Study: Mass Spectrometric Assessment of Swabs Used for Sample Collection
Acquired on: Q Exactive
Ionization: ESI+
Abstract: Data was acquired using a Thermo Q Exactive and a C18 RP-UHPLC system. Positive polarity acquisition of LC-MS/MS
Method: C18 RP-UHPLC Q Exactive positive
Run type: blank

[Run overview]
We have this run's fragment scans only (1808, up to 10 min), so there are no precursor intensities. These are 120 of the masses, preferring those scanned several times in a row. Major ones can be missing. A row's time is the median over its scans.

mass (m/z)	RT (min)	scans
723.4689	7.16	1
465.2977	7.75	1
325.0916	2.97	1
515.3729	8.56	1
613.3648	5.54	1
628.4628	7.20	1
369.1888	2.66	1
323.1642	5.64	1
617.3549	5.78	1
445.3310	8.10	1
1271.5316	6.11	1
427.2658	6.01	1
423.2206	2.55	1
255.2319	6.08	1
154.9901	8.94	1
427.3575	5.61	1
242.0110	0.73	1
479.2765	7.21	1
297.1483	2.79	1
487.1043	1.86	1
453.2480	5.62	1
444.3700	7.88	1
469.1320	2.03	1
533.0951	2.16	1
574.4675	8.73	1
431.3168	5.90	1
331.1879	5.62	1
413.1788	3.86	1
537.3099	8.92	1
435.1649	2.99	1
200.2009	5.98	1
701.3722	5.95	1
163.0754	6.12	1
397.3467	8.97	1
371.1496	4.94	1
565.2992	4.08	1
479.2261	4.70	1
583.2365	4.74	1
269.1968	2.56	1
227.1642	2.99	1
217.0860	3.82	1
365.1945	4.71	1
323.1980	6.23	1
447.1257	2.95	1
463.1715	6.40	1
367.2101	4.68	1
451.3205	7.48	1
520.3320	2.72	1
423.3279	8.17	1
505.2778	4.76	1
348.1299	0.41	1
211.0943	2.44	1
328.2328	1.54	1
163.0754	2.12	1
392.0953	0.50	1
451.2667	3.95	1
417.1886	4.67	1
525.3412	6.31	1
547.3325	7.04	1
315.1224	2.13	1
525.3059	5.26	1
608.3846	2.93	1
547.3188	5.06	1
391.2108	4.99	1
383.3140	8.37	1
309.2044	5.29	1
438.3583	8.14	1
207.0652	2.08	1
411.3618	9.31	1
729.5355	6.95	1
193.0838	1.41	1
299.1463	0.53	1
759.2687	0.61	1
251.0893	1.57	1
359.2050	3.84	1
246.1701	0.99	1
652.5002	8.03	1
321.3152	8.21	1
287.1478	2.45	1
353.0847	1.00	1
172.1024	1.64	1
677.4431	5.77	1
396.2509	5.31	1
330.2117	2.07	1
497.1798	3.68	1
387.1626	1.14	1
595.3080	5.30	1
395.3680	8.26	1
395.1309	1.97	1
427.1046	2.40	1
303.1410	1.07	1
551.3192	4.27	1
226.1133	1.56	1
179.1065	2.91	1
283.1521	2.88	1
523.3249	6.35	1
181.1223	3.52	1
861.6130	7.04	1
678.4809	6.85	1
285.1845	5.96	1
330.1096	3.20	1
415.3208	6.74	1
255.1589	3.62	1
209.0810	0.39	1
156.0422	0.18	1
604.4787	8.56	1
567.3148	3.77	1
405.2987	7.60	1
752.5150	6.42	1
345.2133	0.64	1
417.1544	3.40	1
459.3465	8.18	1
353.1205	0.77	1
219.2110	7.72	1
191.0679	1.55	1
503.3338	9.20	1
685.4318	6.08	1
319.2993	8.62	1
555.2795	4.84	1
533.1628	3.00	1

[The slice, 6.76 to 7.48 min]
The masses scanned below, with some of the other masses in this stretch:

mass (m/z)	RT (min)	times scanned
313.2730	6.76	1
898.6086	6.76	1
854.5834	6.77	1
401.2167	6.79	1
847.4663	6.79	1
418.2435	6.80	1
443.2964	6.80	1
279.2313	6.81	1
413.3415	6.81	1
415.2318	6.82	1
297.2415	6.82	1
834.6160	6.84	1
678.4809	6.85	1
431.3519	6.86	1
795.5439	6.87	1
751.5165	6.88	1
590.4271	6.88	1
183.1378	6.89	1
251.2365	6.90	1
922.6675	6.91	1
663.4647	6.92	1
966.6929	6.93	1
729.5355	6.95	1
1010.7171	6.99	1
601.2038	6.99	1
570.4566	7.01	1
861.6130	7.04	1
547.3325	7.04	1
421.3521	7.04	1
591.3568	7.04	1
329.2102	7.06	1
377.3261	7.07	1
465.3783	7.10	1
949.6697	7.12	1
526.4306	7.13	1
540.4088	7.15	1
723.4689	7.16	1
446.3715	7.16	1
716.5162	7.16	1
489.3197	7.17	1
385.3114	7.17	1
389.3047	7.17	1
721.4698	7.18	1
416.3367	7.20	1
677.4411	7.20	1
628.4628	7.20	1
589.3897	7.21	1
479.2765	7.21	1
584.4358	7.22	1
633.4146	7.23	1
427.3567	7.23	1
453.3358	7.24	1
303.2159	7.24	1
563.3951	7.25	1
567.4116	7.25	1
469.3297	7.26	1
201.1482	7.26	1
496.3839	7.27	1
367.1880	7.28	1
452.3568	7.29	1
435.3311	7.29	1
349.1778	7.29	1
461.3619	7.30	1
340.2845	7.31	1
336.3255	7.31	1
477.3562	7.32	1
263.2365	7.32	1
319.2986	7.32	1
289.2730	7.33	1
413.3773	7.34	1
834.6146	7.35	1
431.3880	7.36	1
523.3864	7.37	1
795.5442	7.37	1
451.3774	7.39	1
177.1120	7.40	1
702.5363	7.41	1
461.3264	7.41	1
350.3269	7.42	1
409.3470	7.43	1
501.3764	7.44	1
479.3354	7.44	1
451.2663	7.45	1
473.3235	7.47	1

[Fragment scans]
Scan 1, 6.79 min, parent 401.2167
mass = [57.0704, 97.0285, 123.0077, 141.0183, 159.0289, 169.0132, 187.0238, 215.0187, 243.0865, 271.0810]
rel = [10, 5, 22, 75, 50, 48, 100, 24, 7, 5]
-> C20H33O8+; most likely C20H32O8 as [M+H]+. No structure assigned.
Peaks:
  57.0704: C4H9+
  97.0285: C5H5O2+
  141.0183: C6H5O4+
  159.0289: C6H7O5+
  169.0132: C7H5O5+
  187.0238: C7H7O6+
  215.0187: C8H7O7+
  243.0865: C11H15O6+
  271.0810: C12H15O7+

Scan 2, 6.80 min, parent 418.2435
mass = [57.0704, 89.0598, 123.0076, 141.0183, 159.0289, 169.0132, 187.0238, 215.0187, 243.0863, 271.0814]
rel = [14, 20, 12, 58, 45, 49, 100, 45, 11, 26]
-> Comes out with scan 1, and the two masses fit one molecule, C20H32O8, as [M+H]+ there and [M+NH4]+ here. So this ion is probably C20H36NO8+.
Peaks:
  57.0704: C4H9+
  89.0598: C4H9O2+
  141.0183: C6H5O4+
  159.0289: C6H7O5+
  169.0132: C7H5O5+
  187.0238: C7H7O6+
  215.0187: C8H7O7+
  243.0863: C11H15O6+

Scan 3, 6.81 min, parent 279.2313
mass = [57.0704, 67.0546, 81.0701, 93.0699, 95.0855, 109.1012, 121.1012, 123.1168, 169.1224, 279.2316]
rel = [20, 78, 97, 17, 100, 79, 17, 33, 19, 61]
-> Ion formula C18H31O2+; adduct and structure open.
Peaks:
  57.0704: C4H9+
  67.0546: C5H7+
  81.0701: C6H9+
  93.0699: C7H9+
  95.0855: C7H11+
  109.1012: C8H13+
  123.1168: C9H15+
  169.1224: C10H17O2+
  279.2316: C18H31O2+ precursor

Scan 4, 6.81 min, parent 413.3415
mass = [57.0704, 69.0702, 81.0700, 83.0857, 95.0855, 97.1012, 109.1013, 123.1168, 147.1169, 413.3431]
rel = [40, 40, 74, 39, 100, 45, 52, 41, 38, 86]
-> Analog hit: 22R-hydroxycholesterol (LMST01010086) | CC(C)CCC(O)C(C)C1CCC2C3CC=C4CC(O)CCC4(C)C3CCC12C | [M+H-H2O]+ | delta +27.9949 | +CO. (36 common, 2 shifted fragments) Ion formula C28H45O2+. The link is tentative.
Peaks:
  57.0704: C4H9+
  69.0702: C5H9+
  81.0700: C6H9+
  83.0857: C6H11+
  95.0855: C7H11+
  97.1012: C7H13+
  109.1013: C8H13+
  123.1168: C9H15+
  147.1169: C11H15+
  413.3431: C28H45O2+ precursor

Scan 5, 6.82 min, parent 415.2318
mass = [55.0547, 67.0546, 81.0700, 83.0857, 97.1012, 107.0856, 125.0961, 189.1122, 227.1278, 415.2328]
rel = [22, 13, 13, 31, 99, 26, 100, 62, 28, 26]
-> Ion formula C21H35O8+; adduct and structure open.
Peaks:
  55.0547: C4H7+
  67.0546: C5H7+
  81.0700: C6H9+
  83.0857: C6H11+
  97.1012: C7H13+
  107.0856: C8H11+
  189.1122: C9H17O4+
  227.1278: C12H19O4+
  415.2328: C21H35O8+ precursor

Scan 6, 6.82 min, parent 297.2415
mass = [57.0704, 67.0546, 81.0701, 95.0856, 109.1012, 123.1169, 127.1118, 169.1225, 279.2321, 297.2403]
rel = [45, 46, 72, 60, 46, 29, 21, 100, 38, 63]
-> Formula C18H32O3 ([M+H]+), rings plus double bonds: 3. No structure assigned.
Peaks:
  57.0704: C4H9+
  67.0546: C5H7+
  81.0701: C6H9+
  95.0856: C7H11+
  109.1012: C8H13+
  123.1169: C9H15+
  127.1118: C8H15O+
  169.1225: C10H17O2+
  279.2321: C18H31O2+ (H2O lost)
  297.2403: C18H33O3+ precursor

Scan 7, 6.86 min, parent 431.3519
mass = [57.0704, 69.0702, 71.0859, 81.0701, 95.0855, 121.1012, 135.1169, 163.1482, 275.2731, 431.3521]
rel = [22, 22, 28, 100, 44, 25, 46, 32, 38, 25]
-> Ion formula C28H47O3+; adduct and structure open.
Peaks:
  57.0704: C4H9+
  69.0702: C5H9+
  71.0859: C5H11+
  81.0701: C6H9+
  95.0855: C7H11+
  135.1169: C10H15+
  163.1482: C12H19+
  275.2731: C20H35+
  431.3521: C28H47O3+ precursor

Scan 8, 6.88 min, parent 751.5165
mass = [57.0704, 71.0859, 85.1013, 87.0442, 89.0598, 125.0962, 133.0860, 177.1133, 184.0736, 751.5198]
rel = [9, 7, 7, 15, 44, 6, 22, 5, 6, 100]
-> C37H76NaO13+; most likely C37H76O13 as [M+Na]+. No structure assigned. This ion alone may not settle the call.
Peaks:
  57.0704: C4H9+
  71.0859: C5H11+
  85.1013: C6H13+
  87.0442: C4H7O2+
  89.0598: C4H9O2+
  133.0860: C6H13O3+
  751.5198: C37H76NaO13+ precursor

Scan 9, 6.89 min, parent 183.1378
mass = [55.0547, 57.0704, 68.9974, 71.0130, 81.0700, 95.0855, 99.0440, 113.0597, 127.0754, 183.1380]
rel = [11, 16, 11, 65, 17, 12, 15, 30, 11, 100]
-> Ion formula C11H19O2+; adduct and structure open.
Peaks:
  55.0547: C4H7+
  57.0704: C4H9+
  68.9974: C3HO2+
  71.0130: C3H3O2+
  81.0700: C6H9+
  95.0855: C7H11+ (C4H8O2 lost)
  99.0440: C5H7O2+ (C6H12 lost)
  113.0597: C6H9O2+ (C5H10 lost)
  127.0754: C7H11O2+ (C4H8 lost)
  183.1380: C11H19O2+ precursor

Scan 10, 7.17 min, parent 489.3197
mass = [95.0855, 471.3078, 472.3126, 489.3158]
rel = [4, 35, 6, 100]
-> Best ion formula, uncertain: C27H46NaO6+. A better scan would help confirm this.
Peaks:
  95.0855: C7H11+
  471.3078: C27H44NaO5+ (H2O lost)
  489.3158: C27H46NaO6+ precursor

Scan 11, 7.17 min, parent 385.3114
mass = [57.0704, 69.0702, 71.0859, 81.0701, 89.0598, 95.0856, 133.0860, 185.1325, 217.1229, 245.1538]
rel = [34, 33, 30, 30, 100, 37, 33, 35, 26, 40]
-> Best ion formula, uncertain: C26H41O2+. This ion alone may not settle the call.
Peaks:
  57.0704: C4H9+
  69.0702: C5H9+
  71.0859: C5H11+
  81.0701: C6H9+
  95.0856: C7H11+
  185.1325: C14H17+
  217.1229: C14H17O2+
  245.1538: C16H21O2+

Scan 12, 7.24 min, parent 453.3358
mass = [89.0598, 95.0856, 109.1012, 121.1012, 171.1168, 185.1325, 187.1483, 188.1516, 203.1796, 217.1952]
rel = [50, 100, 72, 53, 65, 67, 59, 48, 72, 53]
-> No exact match. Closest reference: 3-O-acetyl-11-hydroxy-beta-boswellic acid, CC(=O)OC1CCC2(C)C(CCC3(C)C2C(O)C=C2C4C(C)C(C)CCC4(C)CCC23C)C1(C)C(=O)O ([M+H-H2O]+ 497.3625), shifted by -44.0262 (-C2H4O). 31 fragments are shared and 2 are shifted. Ion formula C30H45O3+. Treat the relationship as a lead only.
Peaks:
  95.0856: C7H11+
  109.1012: C8H13+
  171.1168: C13H15+
  185.1325: C14H17+
  187.1483: C14H19+
  203.1796: C15H23+
  217.1952: C16H25+

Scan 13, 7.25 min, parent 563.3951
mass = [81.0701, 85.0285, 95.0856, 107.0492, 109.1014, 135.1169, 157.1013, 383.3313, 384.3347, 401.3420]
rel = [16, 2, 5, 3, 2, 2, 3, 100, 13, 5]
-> Best ion formula, uncertain: C33H55O7+.
Peaks:
  81.0701: C6H9+
  95.0856: C7H11+
  383.3313: C27H43O+
  401.3420: C27H45O2+

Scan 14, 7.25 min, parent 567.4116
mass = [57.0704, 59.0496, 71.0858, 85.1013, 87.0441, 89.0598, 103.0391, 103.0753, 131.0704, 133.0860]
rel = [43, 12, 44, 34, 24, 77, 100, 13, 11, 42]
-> C29H59O10+; most likely C29H58O10 as [M+H]+. No structure assigned.
Peaks:
  57.0704: C4H9+
  59.0496: C3H7O+
  71.0858: C5H11+
  85.1013: C6H13+
  87.0441: C4H7O2+
  89.0598: C4H9O2+
  103.0391: C4H7O3+
  103.0753: C5H11O2+
  131.0704: C6H11O3+
  133.0860: C6H13O3+

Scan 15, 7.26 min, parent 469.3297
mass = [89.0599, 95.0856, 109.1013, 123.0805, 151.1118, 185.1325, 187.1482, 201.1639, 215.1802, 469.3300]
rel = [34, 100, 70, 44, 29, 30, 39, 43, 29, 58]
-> Level 3: related to the [M+H]+ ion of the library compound, CC(=CCCC(C)C1CCC2(C)C3=CCC4C(C)(C)C(=O)CCC4(C)C3CCC12C)C(=O)O, with +O -H2 (+13.9793 Da). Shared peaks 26, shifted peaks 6. Formula C30H44O4, [M+H]+. The formula is firmer than the structure.
Peaks:
  95.0856: C7H11+
  109.1013: C8H13+
  123.0805: C8H11O+
  151.1118: C10H15O+
  187.1482: C14H19+
  201.1639: C15H21+
  215.1802: C16H23+
  469.3300: C30H45O4+ precursor

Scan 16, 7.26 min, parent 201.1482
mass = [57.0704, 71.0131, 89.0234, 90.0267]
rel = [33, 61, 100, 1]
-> C11H21O3+; most likely C11H20O3 as [M+H]+. No structure assigned.
Peaks:
  57.0704: C4H9+
  71.0131: C3H3O2+
  89.0234: C3H5O3+
Ranked candidates for C11H20O3 [M+H]+:
  octyl 3-oxopropanoate, CCCCCCCCOC(=O)CC=O, p=11%
  butyl 3-butoxyprop-2-enoate, CCCCOC=CC(=O)OCCCC, p=9%
  other, p=80%

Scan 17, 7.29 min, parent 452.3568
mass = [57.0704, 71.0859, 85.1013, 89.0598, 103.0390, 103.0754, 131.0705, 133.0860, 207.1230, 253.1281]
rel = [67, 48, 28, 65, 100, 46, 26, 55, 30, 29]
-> C23H50NO7+; most likely C23H46O7 as [M+NH4]+. No structure assigned.
Peaks:
  57.0704: C4H9+
  71.0859: C5H11+
  85.1013: C6H13+
  89.0598: C4H9O2+
  103.0390: C4H7O3+
  103.0754: C5H11O2+
  131.0705: C6H11O3+
  133.0860: C6H13O3+
  207.1230: C9H19O5+
  253.1281: C10H21O7+

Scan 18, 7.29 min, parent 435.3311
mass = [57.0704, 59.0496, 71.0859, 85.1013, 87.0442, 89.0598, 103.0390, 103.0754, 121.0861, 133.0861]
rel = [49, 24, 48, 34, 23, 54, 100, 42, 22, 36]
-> Comes out with scan 17, and the two masses fit one molecule, C23H46O7, as [M+NH4]+ there and [M+H]+ here. The ion is then C23H47O7+.
Peaks:
  57.0704: C4H9+
  59.0496: C3H7O+
  71.0859: C5H11+
  85.1013: C6H13+
  87.0442: C4H7O2+
  89.0598: C4H9O2+
  103.0390: C4H7O3+
  103.0754: C5H11O2+
  133.0861: C6H13O3+
Ranked candidates for C23H46O7 [M+H]+:
  CCCCCCCCCCCCCOC(=O)COCCOCCOCCOCCO, p=26%
  CCCCCCCCCCCCCOCCOCCOCCOCCOCC(=O)O, p=7%
  other, p=67%

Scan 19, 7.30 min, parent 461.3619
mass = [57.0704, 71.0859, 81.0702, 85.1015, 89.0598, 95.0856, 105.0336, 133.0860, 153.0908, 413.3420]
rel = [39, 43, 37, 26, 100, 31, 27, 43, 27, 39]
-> Best ion formula, uncertain: C29H49O4+.
Peaks:
  57.0704: C4H9+
  71.0859: C5H11+
  81.0702: C6H9+
  85.1015: C6H13+
  95.0856: C7H11+
  105.0336: C7H5O+
  153.0908: C9H13O2+
  413.3420: C28H45O2+ (CH4O2 lost)
Ranked candidates for C29H48O4 [M+H]+:
  Lexacalcitol, C=C1C(=CC=C2CCCC3(C)C2CCC3C(C)OCCCC(O)(CC)CC)CC(O)CC1O, p=32%
  CC(=O)OC1C(O)CCC2(C)C3CCC4(C)C(C(C)CCCC(C)C)CCC4C3CC3OC312, p=10%
  CC(=O)OC1CCC2(C)C3CCC4(C)C(C(C)CCCC(C)C)CCC4C3CC(=O)C2(O)C1, p=3%
  other, p=55%

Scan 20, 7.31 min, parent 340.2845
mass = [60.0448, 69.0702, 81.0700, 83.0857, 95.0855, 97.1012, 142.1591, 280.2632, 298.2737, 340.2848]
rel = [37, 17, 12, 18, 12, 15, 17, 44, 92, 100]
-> C20H38NO3+; most likely C20H37NO3 as [M+H]+. No structure assigned.
Peaks:
  60.0448: C2H6NO+
  69.0702: C5H9+
  81.0700: C6H9+
  83.0857: C6H11+
  95.0855: C7H11+
  97.1012: C7H13+
  142.1591: C9H20N+
  280.2632: C18H34NO+ (C2H4O2 lost)
  298.2737: C18H36NO2+ (C2H2O lost)
  340.2848: C20H38NO3+ precursor

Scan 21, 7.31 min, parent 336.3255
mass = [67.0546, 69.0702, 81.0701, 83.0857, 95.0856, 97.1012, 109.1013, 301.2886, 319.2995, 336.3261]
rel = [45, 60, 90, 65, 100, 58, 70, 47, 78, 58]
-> C22H42NO+; most likely C22H41NO as [M+H]+. No structure assigned.
Peaks:
  67.0546: C5H7+
  69.0702: C5H9+
  81.0701: C6H9+
  83.0857: C6H11+
  95.0856: C7H11+
  97.1012: C7H13+
  109.1013: C8H13+
  301.2886: C22H37+ (H2O + NH3 lost)
  319.2995: C22H39O+ (NH3 lost)
  336.3261: C22H42NO+ precursor

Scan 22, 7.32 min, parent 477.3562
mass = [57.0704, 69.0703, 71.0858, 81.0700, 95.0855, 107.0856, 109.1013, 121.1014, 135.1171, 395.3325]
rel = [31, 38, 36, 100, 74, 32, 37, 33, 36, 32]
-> Best ion formula, uncertain: C29H49O5+. A better scan would help confirm this.
Peaks:
  57.0704: C4H9+
  69.0703: C5H9+
  71.0858: C5H11+
  81.0700: C6H9+
  95.0855: C7H11+
  107.0856: C8H11+
  109.1013: C8H13+
  135.1171: C10H15+
  395.3325: C28H43O+

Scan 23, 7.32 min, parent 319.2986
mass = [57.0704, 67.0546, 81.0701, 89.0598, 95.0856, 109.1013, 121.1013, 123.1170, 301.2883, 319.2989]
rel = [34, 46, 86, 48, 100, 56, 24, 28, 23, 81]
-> Comes out with scan 21, and the two masses fit one molecule, C22H41NO, as [M+H]+ there and [M+H-NH3]+ here. The ion is then C22H39O+.
Peaks:
  57.0704: C4H9+
  67.0546: C5H7+
  81.0701: C6H9+
  95.0856: C7H11+
  109.1013: C8H13+
  123.1170: C9H15+
  301.2883: C22H37+ (H2O lost)
  319.2989: C22H39O+ precursor

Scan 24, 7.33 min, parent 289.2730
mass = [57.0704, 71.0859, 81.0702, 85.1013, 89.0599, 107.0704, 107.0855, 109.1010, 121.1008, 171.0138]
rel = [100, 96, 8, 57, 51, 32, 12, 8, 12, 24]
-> C17H37O3+; most likely C17H36O3 as [M+H]+. No structure assigned.
Peaks:
  57.0704: C4H9+
  71.0859: C5H11+
  81.0702: C6H9+
  85.1013: C6H13+
  107.0704: C4H11O3+
  107.0855: C8H11+
  109.1010: C8H13+

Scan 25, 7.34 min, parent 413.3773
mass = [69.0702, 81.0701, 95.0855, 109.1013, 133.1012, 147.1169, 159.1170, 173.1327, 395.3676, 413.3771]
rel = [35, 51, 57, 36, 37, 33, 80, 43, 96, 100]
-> Ion formula C29H49O+; adduct and structure open.
Peaks:
  69.0702: C5H9+
  81.0701: C6H9+
  95.0855: C7H11+
  109.1013: C8H13+
  133.1012: C10H13+
  147.1169: C11H15+
  159.1170: C12H15+
  173.1327: C13H17+
  395.3676: C29H47+ (H2O lost)
  413.3771: C29H49O+ precursor

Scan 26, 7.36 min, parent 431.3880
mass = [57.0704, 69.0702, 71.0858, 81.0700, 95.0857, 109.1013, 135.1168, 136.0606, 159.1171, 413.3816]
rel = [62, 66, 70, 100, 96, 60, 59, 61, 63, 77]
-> C29H51O2+; most likely C29H50O2 as [M+H]+. No structure assigned. Likely class: Steroids and steroid derivatives.
Peaks:
  57.0704: C4H9+
  69.0702: C5H9+
  71.0858: C5H11+
  81.0700: C6H9+
  95.0857: C7H11+
  109.1013: C8H13+
  135.1168: C10H15+
  159.1171: C12H15+
Ranked candidates for C29H50O2 [M+H]+:
  Stigmast-4-ene-3,6-diol, CCC(CCC(C)C1CCC2C3CC(O)C4=CC(O)CCC4(C)C3CCC12C)C(C)C, p=19%
  CCC(CCC(C)C1CCC2C3CC4OC45CC(O)CCC5(C)C3CCC12C)C(C)C, p=4%
  24-Ethylcholest-14-ene-3,16-diol, CCC(CCC(C)C1C(O)C=C2C3CCC4CC(O)CCC4(C)C3CCC21C)C(C)C, p=4%
  other, p=73%

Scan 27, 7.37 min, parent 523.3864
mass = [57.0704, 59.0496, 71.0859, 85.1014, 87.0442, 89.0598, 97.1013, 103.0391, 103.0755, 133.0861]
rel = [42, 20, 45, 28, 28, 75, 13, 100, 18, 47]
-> C27H55O9+; most likely C27H54O9 as [M+H]+. No structure assigned.
Peaks:
  57.0704: C4H9+
  59.0496: C3H7O+
  71.0859: C5H11+
  85.1014: C6H13+
  87.0442: C4H7O2+
  89.0598: C4H9O2+
  97.1013: C7H13+
  103.0391: C4H7O3+
  103.0755: C5H11O2+
  133.0861: C6H13O3+

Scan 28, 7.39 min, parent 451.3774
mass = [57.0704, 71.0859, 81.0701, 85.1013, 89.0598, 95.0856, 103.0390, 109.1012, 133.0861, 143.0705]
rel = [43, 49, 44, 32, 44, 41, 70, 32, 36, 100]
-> Low-mass fragments fit 143.0705 C7H11O3+, 133.0861 C6H13O3+, 109.1012 C8H13+, 103.0390 C4H7O3+, 95.0856 C7H11+, 89.0598 C4H9O2+, 85.1013 C6H13+, 81.0701 C6H9+, 71.0859 C5H11+, 57.0704 C4H9+. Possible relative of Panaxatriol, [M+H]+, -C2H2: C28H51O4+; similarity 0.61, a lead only.

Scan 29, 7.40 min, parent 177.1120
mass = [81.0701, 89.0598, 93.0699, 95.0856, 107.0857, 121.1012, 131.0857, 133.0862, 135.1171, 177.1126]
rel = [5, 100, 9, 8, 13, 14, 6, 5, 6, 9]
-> Ion formula C8H17O4+; adduct and structure open. May be an in-source fragment.
Peaks:
  81.0701: C6H9+
  89.0598: C4H9O2+ (C4H8O2 lost)
  93.0699: C7H9+
  95.0856: C7H11+
  133.0862: C6H13O3+ (C2H4O lost)
  177.1126: C8H17O4+ precursor

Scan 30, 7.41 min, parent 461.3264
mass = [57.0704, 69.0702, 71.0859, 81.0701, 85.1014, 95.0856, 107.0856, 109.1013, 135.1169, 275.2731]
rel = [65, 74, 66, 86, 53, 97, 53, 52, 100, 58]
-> Best ion formula, uncertain: C28H45O5+. This ion alone may not settle the call.
Peaks:
  57.0704: C4H9+
  69.0702: C5H9+
  71.0859: C5H11+
  81.0701: C6H9+
  85.1014: C6H13+
  95.0856: C7H11+
  107.0856: C8H11+
  109.1013: C8H13+
  135.1169: C10H15+
  275.2731: C20H35+

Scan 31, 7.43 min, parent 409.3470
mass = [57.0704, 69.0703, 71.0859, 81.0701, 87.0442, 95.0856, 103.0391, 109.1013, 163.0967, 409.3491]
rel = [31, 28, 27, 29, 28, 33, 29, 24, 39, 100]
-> Best ion formula, uncertain: C29H45O+. This ion alone may not settle the call.
Peaks:
  57.0704: C4H9+
  69.0703: C5H9+
  71.0859: C5H11+
  81.0701: C6H9+
  95.0856: C7H11+
  109.1013: C8H13+
  409.3491: C29H45O+ precursor

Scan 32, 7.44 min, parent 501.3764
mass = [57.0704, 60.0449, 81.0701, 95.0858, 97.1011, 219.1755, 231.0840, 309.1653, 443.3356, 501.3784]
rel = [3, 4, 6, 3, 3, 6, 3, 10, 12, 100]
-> Tentatively 3,6,9,12,15,18-Hexaoxadotriacontan-1-ol, CCCCCCCCCCCCCCOCCOCCOCCOCCOCCOCCO or a related isomer (C26H54O7, [M+Na]+). This ion alone may not settle the call.
Peaks:
  57.0704: C4H9+
  81.0701: C6H9+
  95.0858: C7H11+
  97.1011: C7H13+
  219.1755: C15H23O+
  231.0840: C8H16NaO6+
  501.3784: C26H54NaO7+ precursor

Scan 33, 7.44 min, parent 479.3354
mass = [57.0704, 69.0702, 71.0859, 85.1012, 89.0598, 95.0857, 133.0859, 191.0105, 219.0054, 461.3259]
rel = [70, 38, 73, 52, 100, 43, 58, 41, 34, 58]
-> Best ion formula, uncertain: C28H47O6+. A better scan would help confirm this.
Peaks:
  57.0704: C4H9+
  69.0702: C5H9+
  71.0859: C5H11+
  85.1012: C6H13+
  95.0857: C7H11+
  461.3259: C28H45O5+ (H2O lost)

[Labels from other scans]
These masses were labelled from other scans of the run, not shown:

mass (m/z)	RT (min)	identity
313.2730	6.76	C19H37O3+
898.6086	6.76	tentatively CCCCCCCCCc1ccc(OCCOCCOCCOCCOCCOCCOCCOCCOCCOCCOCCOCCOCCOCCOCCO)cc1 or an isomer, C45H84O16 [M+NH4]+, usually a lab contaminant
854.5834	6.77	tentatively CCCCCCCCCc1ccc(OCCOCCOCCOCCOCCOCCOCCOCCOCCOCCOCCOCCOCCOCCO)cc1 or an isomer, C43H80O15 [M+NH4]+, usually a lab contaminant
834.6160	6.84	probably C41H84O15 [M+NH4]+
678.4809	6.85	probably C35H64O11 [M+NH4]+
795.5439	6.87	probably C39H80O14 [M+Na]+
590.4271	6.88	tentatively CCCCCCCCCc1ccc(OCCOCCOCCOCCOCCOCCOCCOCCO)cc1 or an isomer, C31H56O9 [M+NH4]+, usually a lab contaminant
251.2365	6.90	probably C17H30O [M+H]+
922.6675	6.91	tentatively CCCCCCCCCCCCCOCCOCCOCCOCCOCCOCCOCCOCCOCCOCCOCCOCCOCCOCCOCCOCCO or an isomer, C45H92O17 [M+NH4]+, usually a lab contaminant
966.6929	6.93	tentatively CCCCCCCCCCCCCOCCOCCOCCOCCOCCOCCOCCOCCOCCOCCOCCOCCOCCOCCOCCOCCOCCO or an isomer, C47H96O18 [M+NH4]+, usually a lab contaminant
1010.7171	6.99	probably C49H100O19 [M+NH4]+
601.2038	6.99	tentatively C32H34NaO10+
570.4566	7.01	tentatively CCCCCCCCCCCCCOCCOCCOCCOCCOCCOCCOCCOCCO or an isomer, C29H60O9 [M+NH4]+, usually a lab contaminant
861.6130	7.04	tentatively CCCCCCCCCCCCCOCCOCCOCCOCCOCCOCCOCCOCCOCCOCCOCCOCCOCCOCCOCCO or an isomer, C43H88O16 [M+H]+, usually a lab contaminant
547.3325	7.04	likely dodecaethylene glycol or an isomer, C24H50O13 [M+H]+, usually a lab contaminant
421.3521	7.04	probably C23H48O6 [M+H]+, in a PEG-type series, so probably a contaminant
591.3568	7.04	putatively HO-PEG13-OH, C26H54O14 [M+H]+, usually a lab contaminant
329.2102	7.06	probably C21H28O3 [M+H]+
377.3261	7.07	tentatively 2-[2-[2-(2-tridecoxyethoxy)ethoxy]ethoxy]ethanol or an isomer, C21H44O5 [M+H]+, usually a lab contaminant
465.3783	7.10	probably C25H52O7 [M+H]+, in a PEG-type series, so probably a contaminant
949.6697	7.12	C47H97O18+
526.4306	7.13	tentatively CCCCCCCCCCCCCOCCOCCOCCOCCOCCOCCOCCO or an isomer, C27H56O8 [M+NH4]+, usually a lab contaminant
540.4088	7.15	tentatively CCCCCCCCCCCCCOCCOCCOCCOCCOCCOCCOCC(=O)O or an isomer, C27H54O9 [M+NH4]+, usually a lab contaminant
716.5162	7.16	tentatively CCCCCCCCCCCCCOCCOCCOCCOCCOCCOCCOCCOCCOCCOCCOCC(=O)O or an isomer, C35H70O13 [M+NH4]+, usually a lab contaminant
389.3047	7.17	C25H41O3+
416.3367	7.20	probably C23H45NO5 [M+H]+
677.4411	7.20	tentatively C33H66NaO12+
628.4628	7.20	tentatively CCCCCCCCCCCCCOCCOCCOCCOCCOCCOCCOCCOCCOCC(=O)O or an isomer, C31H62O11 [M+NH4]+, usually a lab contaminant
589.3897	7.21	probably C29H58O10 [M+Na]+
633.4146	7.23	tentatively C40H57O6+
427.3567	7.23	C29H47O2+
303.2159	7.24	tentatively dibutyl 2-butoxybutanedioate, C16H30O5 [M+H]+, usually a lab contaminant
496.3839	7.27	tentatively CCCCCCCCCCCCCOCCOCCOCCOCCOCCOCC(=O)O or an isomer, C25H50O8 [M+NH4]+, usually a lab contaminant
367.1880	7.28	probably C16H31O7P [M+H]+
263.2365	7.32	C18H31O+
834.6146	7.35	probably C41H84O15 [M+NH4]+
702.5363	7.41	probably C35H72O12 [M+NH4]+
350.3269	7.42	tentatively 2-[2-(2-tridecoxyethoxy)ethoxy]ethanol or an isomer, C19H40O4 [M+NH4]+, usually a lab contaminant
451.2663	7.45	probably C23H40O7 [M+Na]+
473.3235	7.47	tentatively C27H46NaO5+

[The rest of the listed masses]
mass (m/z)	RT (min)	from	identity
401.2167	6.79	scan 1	probably C20H32O8 [M+H]+
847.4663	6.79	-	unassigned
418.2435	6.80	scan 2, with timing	probably [M+NH4]+ of the molecule that gives 401.2167 (C20H32O8)
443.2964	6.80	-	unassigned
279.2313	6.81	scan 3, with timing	probably [M+H-H2O]+ of the molecule that gives 297.2415 (C18H32O3)
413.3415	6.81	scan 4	C28H45O2+
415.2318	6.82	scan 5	C21H35O8+
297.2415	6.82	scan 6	probably C18H32O3 [M+H]+
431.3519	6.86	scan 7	C28H47O3+
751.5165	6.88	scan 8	probably C37H76O13 [M+Na]+
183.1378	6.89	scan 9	C11H19O2+
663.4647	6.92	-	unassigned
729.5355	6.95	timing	probably [M+H]+ of the molecule that gives 751.5165 (C37H76O13)
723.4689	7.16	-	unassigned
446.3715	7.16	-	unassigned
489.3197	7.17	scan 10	tentatively C27H46NaO6+
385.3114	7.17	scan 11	tentatively C26H41O2+
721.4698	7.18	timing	probably [M+Na]+ of the molecule that gives 716.5162 (C35H70O13), usually a lab contaminant
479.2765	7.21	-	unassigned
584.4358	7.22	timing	probably [M+NH4]+ of the molecule that gives 567.4116 (C29H58O10)
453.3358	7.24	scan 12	C30H45O3+
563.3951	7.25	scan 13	tentatively C33H55O7+
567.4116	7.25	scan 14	probably C29H58O10 [M+H]+
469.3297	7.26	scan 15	probably C30H44O4 [M+H]+
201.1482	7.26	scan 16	probably C11H20O3 [M+H]+
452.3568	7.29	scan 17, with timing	probably [M+NH4]+ of the molecule that gives 435.3311 (C23H46O7)
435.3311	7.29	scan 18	probably C23H46O7 [M+H]+
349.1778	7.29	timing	probably [M+H-H2O]+ of the molecule that gives 367.1880 (C16H31O7P)
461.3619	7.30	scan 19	tentatively C29H49O4+
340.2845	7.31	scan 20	probably C20H37NO3 [M+H]+
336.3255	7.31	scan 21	probably C22H41NO [M+H]+
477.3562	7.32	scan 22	tentatively C29H49O5+
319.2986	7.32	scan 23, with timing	probably [M+H-NH3]+ of the molecule that gives 336.3255 (C22H41NO)
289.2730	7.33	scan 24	probably C17H36O3 [M+H]+, in a PEG-type series, so probably a contaminant
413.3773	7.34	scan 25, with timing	probably [M+H-H2O]+ of the molecule that gives 431.3880 (C29H50O2)
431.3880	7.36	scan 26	probably C29H50O2 [M+H]+
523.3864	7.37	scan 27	probably C27H54O9 [M+H]+
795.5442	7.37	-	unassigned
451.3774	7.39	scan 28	unassigned
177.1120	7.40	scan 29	C8H17O4+
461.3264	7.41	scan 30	tentatively C28H45O5+
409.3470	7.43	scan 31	tentatively C29H45O+
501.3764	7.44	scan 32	tentatively 3,6,9,12,15,18-Hexaoxadotriacontan-1-ol or an isomer, C26H54O7 [M+Na]+, usually a lab contaminant
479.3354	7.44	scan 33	tentatively C28H47O6+

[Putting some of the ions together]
- At 6.79 min, 2 masses probably come from one molecule, C20H32O8: 401.2167 [M+H]+ and 418.2435 [M+NH4]+.
- At 6.82 min, 2 masses probably come from one molecule, C18H32O3: 297.2415 [M+H]+ and 279.2313 [M+H-H2O]+.
- At 6.88 min, 2 masses probably come from one molecule, C37H76O13: 751.5165 [M+Na]+ and 729.5355 [M+H]+.
- At 7.16 min, 2 masses probably come from one molecule, tentatively CCCCCCCCCCCCCOCCOCCOCCOCCOCCOCCOCCOCCOCCOCCOCC(=O)O or an isomer (C35H70O13), usually a lab contaminant: 716.5162 [M+NH4]+ and 721.4698 [M+Na]+.
- At 7.25 min, 2 masses probably come from one molecule, C29H58O10: 567.4116 [M+H]+ and 584.4358 [M+NH4]+.
- At 7.28 min, 2 masses probably come from one molecule, C16H31O7P: 367.1880 [M+H]+ and 349.1778 [M+H-H2O]+.
- At 7.29 min, 2 masses probably come from one molecule, C23H46O7: 435.3311 [M+H]+ and 452.3568 [M+NH4]+.
- At 7.31 min, 2 masses probably come from one molecule, C22H41NO: 336.3255 [M+H]+ and 319.2986 [M+H-NH3]+.
- At 7.36 min, 2 masses probably come from one molecule, C29H50O2: 431.3880 [M+H]+ and 413.3773 [M+H-H2O]+.